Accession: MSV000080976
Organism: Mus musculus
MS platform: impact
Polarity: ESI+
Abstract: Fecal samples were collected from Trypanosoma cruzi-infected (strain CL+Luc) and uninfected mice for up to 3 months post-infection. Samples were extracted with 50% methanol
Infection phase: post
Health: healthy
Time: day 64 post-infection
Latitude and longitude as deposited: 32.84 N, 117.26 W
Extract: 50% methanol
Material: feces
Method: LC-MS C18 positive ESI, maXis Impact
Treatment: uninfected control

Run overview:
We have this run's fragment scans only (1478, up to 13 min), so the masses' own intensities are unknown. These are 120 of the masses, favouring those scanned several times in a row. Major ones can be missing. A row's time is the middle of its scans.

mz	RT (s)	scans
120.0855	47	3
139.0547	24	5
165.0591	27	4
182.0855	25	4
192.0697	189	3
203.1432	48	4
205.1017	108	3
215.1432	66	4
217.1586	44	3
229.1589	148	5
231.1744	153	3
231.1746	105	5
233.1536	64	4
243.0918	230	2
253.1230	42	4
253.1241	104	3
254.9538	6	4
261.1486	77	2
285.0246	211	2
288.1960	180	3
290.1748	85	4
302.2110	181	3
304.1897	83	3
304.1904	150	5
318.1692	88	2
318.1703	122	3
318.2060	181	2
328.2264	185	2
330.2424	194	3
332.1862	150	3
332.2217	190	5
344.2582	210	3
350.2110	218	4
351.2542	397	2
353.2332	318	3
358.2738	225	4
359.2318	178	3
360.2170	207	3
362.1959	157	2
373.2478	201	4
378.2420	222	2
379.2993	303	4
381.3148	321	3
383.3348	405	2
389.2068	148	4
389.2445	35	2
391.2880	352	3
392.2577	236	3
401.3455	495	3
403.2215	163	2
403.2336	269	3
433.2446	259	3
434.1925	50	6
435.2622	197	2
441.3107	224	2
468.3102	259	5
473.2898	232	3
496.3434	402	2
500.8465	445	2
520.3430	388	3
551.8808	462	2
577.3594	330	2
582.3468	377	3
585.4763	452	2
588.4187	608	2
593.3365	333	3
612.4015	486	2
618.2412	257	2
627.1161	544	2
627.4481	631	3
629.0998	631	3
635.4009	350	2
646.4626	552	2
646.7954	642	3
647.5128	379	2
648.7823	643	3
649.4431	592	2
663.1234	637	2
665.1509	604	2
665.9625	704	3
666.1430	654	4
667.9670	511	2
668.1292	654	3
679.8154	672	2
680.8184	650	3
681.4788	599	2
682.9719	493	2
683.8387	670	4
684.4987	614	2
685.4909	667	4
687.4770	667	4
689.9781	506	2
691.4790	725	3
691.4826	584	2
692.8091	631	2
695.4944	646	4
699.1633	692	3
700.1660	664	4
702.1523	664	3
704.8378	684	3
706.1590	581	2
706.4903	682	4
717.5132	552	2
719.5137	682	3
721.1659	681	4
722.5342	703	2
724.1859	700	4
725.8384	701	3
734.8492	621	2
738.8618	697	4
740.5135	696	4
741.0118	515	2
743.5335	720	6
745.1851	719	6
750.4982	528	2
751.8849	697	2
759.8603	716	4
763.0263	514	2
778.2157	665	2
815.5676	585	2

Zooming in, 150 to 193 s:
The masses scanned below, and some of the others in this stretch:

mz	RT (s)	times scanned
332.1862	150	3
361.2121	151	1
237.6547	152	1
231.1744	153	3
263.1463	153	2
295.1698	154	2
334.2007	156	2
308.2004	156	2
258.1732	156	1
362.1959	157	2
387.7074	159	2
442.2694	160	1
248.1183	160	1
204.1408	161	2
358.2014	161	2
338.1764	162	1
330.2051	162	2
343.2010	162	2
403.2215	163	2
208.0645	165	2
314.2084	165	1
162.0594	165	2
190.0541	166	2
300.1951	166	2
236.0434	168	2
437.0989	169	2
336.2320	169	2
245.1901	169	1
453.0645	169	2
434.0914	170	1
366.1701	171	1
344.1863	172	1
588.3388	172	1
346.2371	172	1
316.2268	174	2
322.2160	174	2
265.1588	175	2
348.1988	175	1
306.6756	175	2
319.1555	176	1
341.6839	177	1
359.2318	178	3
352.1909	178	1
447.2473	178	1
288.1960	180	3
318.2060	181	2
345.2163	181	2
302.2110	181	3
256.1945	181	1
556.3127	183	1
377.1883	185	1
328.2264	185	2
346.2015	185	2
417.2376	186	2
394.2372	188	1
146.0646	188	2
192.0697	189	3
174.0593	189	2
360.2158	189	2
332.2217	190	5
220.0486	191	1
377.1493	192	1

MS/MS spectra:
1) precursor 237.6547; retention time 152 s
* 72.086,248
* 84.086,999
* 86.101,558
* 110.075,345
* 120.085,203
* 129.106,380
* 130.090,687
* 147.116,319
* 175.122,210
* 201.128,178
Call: Unassigned.

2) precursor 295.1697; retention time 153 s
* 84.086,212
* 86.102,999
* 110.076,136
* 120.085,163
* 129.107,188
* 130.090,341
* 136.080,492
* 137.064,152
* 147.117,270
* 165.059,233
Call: Best ion formula, uncertain: C15H23N2O4+. This scan alone may not settle the call. Much of the strong signal is not assigned to this ion.

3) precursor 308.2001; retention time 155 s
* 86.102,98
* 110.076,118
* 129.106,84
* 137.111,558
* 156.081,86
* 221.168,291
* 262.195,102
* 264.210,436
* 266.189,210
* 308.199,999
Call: C16H26N3O3+; most likely C16H25N3O3 as [M+H]+. No structure assigned. This scan alone may not settle the call.
Fragment ions: m/z 308.199 C16H26N3O3+ precursor | m/z 266.189 C14H24N3O2+ (loss of C2H2O) | m/z 264.210 C15H26N3O+ (loss of CO2) | m/z 262.195 C15H24N3O+ (loss of CH2O2) | m/z 221.168 C13H21N2O+ (loss of C3H5NO2) | m/z 156.081 C11H10N+

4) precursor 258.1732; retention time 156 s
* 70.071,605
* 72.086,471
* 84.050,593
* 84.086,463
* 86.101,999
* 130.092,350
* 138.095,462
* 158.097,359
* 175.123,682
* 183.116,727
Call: Best ion formula, uncertain: C13H24NO4+. The call may need more than this one scan. Much of the strong signal is not assigned to this ion.

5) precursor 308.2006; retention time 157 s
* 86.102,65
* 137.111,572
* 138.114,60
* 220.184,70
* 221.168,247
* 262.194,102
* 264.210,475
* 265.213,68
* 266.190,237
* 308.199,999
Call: Best ion formula, uncertain: C16H26N3O3+. This scan alone may not settle the call.

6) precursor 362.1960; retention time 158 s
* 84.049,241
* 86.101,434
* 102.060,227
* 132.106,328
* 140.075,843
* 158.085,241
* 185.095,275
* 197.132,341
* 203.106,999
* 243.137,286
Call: Best ion formula, uncertain: C15H28N3O7+. This scan alone may not settle the call. Much of the strong signal is not assigned to this ion.

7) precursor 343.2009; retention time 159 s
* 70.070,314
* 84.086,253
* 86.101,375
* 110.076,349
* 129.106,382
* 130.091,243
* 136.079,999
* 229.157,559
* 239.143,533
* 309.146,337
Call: Best ion formula, uncertain: C15H27N4O5+. This scan alone may not settle the call. Much of the strong signal is not assigned to this ion.

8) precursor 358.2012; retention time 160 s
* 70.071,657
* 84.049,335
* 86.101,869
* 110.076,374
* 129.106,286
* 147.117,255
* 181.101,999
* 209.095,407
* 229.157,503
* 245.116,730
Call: C16H28N3O6+; most likely C16H27N3O6 as [M+H]+. No structure assigned.
Fragment ions: m/z 245.116 C10H17N2O5+ (loss of C6H11NO) | m/z 229.157 C11H21N2O3+ (loss of C5H7NO3) | m/z 209.095 C10H13N2O3+ (loss of C6H15NO3) | m/z 181.101 C14H13+ | m/z 147.117 C11H15+

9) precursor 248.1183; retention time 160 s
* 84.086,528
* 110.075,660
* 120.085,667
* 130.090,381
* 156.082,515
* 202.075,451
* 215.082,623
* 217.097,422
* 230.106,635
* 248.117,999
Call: Losses from the precursor: C2H6O to 202.075.

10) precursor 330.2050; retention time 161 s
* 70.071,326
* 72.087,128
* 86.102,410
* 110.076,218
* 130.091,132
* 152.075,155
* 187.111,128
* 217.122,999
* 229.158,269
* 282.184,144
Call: C15H28N3O5+; most likely C15H27N3O5 as [M+H]+. No structure assigned.

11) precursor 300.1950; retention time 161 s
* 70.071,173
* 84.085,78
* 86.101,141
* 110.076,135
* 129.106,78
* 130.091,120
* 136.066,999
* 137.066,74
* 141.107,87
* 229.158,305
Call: Best ion formula, uncertain: C14H26N3O4+. This scan alone may not settle the call. Much of the strong signal is not assigned to this ion.

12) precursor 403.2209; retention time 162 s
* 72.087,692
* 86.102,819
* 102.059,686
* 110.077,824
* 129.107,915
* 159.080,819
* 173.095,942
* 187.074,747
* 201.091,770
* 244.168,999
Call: Best ion formula, uncertain: C17H31N4O7+. Another ion of the same compound would help confirm this.
Fragment ions: m/z 244.168 C11H22N3O3+ (loss of C6H9NO4)

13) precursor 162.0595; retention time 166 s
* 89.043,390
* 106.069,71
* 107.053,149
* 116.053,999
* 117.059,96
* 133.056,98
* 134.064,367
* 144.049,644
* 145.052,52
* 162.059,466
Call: Best ion formula, uncertain: C6H12NO2S+. This scan alone may not settle the call.
Fragment ions: m/z 162.059 C6H12NO2S+ precursor | m/z 144.049 C6H10NOS+ (loss of H2O) | m/z 134.064 C5H12NOS+ (loss of CO) | m/z 116.053 C5H10NS+ (loss of CH2O2) | m/z 107.053 C4H11OS+ (loss of C2HNO) | m/z 106.069 C4H12NS+ (loss of C2O2) | m/z 89.043 C4H9S+ (loss of C2H3NO2)

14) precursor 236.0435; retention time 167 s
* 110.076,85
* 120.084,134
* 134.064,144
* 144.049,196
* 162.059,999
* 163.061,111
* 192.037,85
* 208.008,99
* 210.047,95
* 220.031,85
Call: Formula candidates: C8H14NO3S2+, score 0.11.

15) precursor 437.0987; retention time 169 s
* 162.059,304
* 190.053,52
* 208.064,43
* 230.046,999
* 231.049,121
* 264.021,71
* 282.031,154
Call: Best ion formula, uncertain: C20H18N2NaO8+.

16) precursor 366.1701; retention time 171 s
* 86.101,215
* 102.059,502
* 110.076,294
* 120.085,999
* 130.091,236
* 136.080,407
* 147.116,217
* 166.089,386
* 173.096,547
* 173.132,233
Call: The ion is C17H24N3O6+. Much of the strong signal is not assigned to this ion.

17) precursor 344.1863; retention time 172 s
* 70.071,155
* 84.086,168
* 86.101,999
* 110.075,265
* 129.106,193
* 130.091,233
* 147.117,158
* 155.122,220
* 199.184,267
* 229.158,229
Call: Unassigned.

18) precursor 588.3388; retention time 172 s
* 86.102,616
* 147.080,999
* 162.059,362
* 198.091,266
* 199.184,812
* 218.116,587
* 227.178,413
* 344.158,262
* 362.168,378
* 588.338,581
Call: C25H46N7O9+; most likely C25H45N7O9 as [M+H]+. No structure assigned. This scan alone may not settle the call.
Fragment ions: m/z 588.338 C25H46N7O9+ precursor | m/z 344.158 C13H22N5O6+ | m/z 227.178 C12H23N2O2+

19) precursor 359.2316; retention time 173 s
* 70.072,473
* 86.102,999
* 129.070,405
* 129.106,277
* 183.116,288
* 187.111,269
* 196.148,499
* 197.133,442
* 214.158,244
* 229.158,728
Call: C16H31N4O5+; most likely C16H30N4O5 as [M+H]+. No structure assigned. This scan alone may not settle the call.
Fragment ions: m/z 229.158 C11H21N2O3+ (loss of C5H10N2O2) | m/z 214.158 C15H20N+ | m/z 183.116 C14H15+ | m/z 129.070 C10H9+
Candidates for C16H30N4O5 [M+H]+, with the chance of each: Ile-Gln-Val, CCC(C)C(N)C(=O)NC(CCC(N)=O)C(=O)NC(C(=O)O)C(C)C (0.15) | Leu-Gln-Val, CC(C)CC(N)C(=O)NC(CCC(N)=O)C(=O)NC(C(=O)O)C(C)C (0.07) | other (0.78)

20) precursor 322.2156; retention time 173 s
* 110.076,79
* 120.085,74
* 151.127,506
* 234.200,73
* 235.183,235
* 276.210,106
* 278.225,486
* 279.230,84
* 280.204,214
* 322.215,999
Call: Losses from the precursor: C2H2O to 280.204, CO2 to 278.225, CH2O2 to 276.210. Formula candidates: C15H33NO4P+, score 0.63. The first would be C15H32NO4P as [M+H]+.

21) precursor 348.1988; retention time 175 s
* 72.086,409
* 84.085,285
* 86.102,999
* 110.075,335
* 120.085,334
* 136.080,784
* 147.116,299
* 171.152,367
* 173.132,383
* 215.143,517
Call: Not annotated.

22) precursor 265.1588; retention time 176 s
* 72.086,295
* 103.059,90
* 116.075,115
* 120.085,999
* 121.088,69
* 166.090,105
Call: C14H21N2O3+; most likely C14H20N2O3 as [M+H]+. No structure assigned. Much of the strong signal is not assigned to this ion.

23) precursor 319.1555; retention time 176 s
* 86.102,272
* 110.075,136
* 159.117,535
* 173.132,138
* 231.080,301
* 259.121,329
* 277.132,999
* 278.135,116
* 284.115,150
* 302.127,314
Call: Best ion formula, uncertain: C14H19N6O3+. This scan alone may not settle the call.
Fragment ions: m/z 302.127 C14H16N5O3+ (loss of NH3) | m/z 284.115 C14H14N5O2+ (loss of H2O + NH3) | m/z 277.132 C13H17N4O3+ (loss of CH2N2) | m/z 259.121 C13H15N4O2+ (loss of CH4N2O) | m/z 231.080 C12H11N2O3+ (loss of C2H8N4)

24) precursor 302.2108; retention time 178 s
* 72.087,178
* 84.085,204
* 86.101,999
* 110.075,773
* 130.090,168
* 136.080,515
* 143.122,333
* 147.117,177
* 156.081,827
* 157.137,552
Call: Best ion formula, uncertain: C14H28N3O4+. This scan alone may not settle the call. Much of the strong signal is not assigned to this ion.

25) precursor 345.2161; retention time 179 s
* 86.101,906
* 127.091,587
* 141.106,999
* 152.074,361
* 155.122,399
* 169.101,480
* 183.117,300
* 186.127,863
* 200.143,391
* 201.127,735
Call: The ion is C15H29N4O5+. This scan alone may not settle the call. Much of the strong signal is not assigned to this ion.

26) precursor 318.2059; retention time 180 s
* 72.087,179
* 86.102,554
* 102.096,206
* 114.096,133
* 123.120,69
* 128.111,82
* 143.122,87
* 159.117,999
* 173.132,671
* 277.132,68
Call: Best ion formula, uncertain: C14H28N3O5+. This scan alone may not settle the call.
Fragment ions: m/z 173.132 C13H17+ | m/z 159.117 C12H15+

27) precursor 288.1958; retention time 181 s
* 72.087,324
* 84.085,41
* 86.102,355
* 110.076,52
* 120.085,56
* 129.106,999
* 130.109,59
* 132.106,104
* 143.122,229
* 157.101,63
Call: Best ion formula, uncertain: C13H26N3O4+. This scan alone may not settle the call. Much of the strong signal is not assigned to this ion.

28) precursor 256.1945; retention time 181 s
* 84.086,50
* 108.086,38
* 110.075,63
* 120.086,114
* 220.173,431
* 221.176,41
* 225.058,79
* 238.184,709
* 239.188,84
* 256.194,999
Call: C14H26NO3+; most likely C14H25NO3 as [M+H]+. No structure assigned. This scan alone may not settle the call.
Fragment ions: m/z 256.194 C14H26NO3+ precursor | m/z 238.184 C14H24NO2+ (loss of H2O) | m/z 220.173 C14H22NO+ (loss of 2 H2O)

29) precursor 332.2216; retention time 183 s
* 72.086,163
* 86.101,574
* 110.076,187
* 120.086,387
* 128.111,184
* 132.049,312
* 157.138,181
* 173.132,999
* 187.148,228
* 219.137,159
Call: Best ion formula, uncertain: C15H30N3O5+. This scan alone may not settle the call. Much of the strong signal is not assigned to this ion.

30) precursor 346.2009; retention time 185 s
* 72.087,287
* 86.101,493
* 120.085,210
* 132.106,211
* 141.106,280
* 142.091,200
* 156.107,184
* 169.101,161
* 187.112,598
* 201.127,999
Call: Best ion formula, uncertain: C15H28N3O6+.

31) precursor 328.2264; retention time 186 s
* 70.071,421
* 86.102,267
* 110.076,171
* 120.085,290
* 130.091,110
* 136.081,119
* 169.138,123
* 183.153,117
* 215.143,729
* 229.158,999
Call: C16H30N3O4+; most likely C16H29N3O4 as [M+H]+. No structure assigned. This scan alone may not settle the call.
Candidates for C16H29N3O4 [M+H]+, with the chance of each: Leu-Pro-Val, CC(C)CC(N)C(=O)N1CCCC1C(=O)NC(C(=O)O)C(C)C (0.25) | Ile-Pro-Val, CCC(C)C(N)C(=O)N1CCCC1C(=O)NC(C(=O)O)C(C)C (0.20) | other (0.55)

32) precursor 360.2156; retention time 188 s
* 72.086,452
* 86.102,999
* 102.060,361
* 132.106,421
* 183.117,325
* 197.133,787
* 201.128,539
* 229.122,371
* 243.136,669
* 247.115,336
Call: The ion is C16H30N3O6+. This scan alone may not settle the call. Much of the strong signal is not assigned to this ion.

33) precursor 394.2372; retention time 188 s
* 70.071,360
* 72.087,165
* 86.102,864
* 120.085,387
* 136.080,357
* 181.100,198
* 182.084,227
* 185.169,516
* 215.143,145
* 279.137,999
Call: Best ion formula, uncertain: C20H32N3O5+. This scan alone may not settle the call. Much of the strong signal is not assigned to this ion.

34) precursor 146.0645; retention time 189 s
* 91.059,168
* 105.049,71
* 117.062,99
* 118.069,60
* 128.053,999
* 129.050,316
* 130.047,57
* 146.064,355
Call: C6H12NOS+; most likely C6H11NOS as [M+H]+. No structure assigned. This scan alone may not settle the call.
Fragment ions: m/z 146.064 C6H12NOS+ precursor | m/z 128.053 C6H10NS+ (loss of H2O) | m/z 118.069 C5H12NS+ (loss of CO) | m/z 91.059 C4H11S+ (loss of C2HNO)

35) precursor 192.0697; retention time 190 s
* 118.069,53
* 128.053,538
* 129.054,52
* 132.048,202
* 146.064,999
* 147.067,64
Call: [M+H]+ of C7H13NO3S; best candidate, uncertain: N-acetyl-dl-methionine, CSCCC(NC(C)=O)C(=O)O. Class: Carboxylic acids and derivatives.
Fragment ions: m/z 146.064 C6H12NOS+ (loss of CH2O2) | m/z 132.048 C5H10NOS+ (loss of C2H4O2) | m/z 128.053 C6H10NS+ (loss of CH2O2 + H2O) | m/z 118.069 C5H12NS+ (loss of C2H2O3)
Candidates for C7H13NO3S [M+H]+, with the chance of each: N-acetyl-dl-methionine, CSCCC(NC(C)=O)C(=O)O (0.52) | CC(=O)CNC(CCS)C(=O)O (0.05) | other (0.43)

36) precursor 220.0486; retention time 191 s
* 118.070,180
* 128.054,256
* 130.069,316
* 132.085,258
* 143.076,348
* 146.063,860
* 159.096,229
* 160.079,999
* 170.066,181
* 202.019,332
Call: Formula candidates: C8H14NO2S2+, score 0.16.

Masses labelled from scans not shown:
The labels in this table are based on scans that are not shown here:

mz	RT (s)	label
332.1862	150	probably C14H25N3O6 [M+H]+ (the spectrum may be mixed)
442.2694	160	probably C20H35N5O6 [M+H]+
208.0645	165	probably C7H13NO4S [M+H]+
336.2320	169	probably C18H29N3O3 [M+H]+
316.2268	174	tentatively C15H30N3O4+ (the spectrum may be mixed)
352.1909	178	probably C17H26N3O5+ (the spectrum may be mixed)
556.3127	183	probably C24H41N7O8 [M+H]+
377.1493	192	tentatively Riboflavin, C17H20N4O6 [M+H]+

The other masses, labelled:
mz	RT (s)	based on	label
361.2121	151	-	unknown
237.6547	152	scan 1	unknown
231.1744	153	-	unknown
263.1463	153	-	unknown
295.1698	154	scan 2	tentatively C15H23N2O4+ (the spectrum may be mixed)
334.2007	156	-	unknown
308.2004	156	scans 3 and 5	probably C16H25N3O3 [M+H]+
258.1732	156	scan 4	tentatively C13H24NO4+ (the spectrum may be mixed)
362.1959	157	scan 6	tentatively C15H28N3O7+ (the spectrum may be mixed)
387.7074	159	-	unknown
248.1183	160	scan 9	unknown
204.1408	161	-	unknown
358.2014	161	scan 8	probably C16H27N3O6 [M+H]+
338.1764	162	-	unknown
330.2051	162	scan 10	probably C15H27N3O5 [M+H]+
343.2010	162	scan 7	tentatively C15H27N4O5+ (the spectrum may be mixed)
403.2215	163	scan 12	tentatively C17H31N4O7+
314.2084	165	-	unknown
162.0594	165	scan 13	tentatively C6H12NO2S+
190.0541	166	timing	probably [M+H-H2O]+ of the molecule that gives 208.0645 (C7H13NO4S)
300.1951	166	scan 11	tentatively C14H26N3O4+ (the spectrum may be mixed)
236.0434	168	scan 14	unknown
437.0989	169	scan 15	tentatively C20H18N2NaO8+
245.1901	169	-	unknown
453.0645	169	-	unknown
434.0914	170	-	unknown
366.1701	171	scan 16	probably C17H24N3O6+ (the spectrum may be mixed)
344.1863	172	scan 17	unknown
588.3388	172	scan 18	probably C25H45N7O9 [M+H]+
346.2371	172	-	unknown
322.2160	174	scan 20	unknown
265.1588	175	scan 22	probably C14H20N2O3 [M+H]+ (the spectrum may be mixed)
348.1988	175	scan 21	unknown
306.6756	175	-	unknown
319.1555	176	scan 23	tentatively C14H19N6O3+
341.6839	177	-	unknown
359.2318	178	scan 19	probably C16H30N4O5 [M+H]+
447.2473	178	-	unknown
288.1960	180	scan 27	tentatively C13H26N3O4+ (the spectrum may be mixed)
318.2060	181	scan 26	tentatively C14H28N3O5+
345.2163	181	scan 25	probably C15H29N4O5+ (the spectrum may be mixed)
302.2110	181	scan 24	tentatively C14H28N3O4+ (the spectrum may be mixed)
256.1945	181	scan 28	probably C14H25NO3 [M+H]+
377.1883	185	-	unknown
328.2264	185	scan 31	probably C16H29N3O4 [M+H]+
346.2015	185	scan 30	tentatively C15H28N3O6+
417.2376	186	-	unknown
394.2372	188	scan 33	tentatively C20H32N3O5+ (the spectrum may be mixed)
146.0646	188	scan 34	probably C6H11NOS [M+H]+
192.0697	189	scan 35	tentatively N-acetyl-dl-methionine, C7H13NO3S [M+H]+
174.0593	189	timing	probably [M+H-H2O]+ of the molecule that gives 192.0697 (tentatively N-acetyl-dl-methionine)
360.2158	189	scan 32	probably C16H30N3O6+ (the spectrum may be mixed)
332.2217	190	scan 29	tentatively C15H30N3O5+ (the spectrum may be mixed)
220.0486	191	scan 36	unknown

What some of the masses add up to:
- At 165 s, 2 masses probably come from one molecule, C7H13NO4S: 208.0645 [M+H]+ and 190.0541 [M+H-H2O]+.
- At 189 s, 2 masses probably come from one molecule, tentatively N-acetyl-dl-methionine (C7H13NO3S): 192.0697 [M+H]+ and 174.0593 [M+H-H2O]+.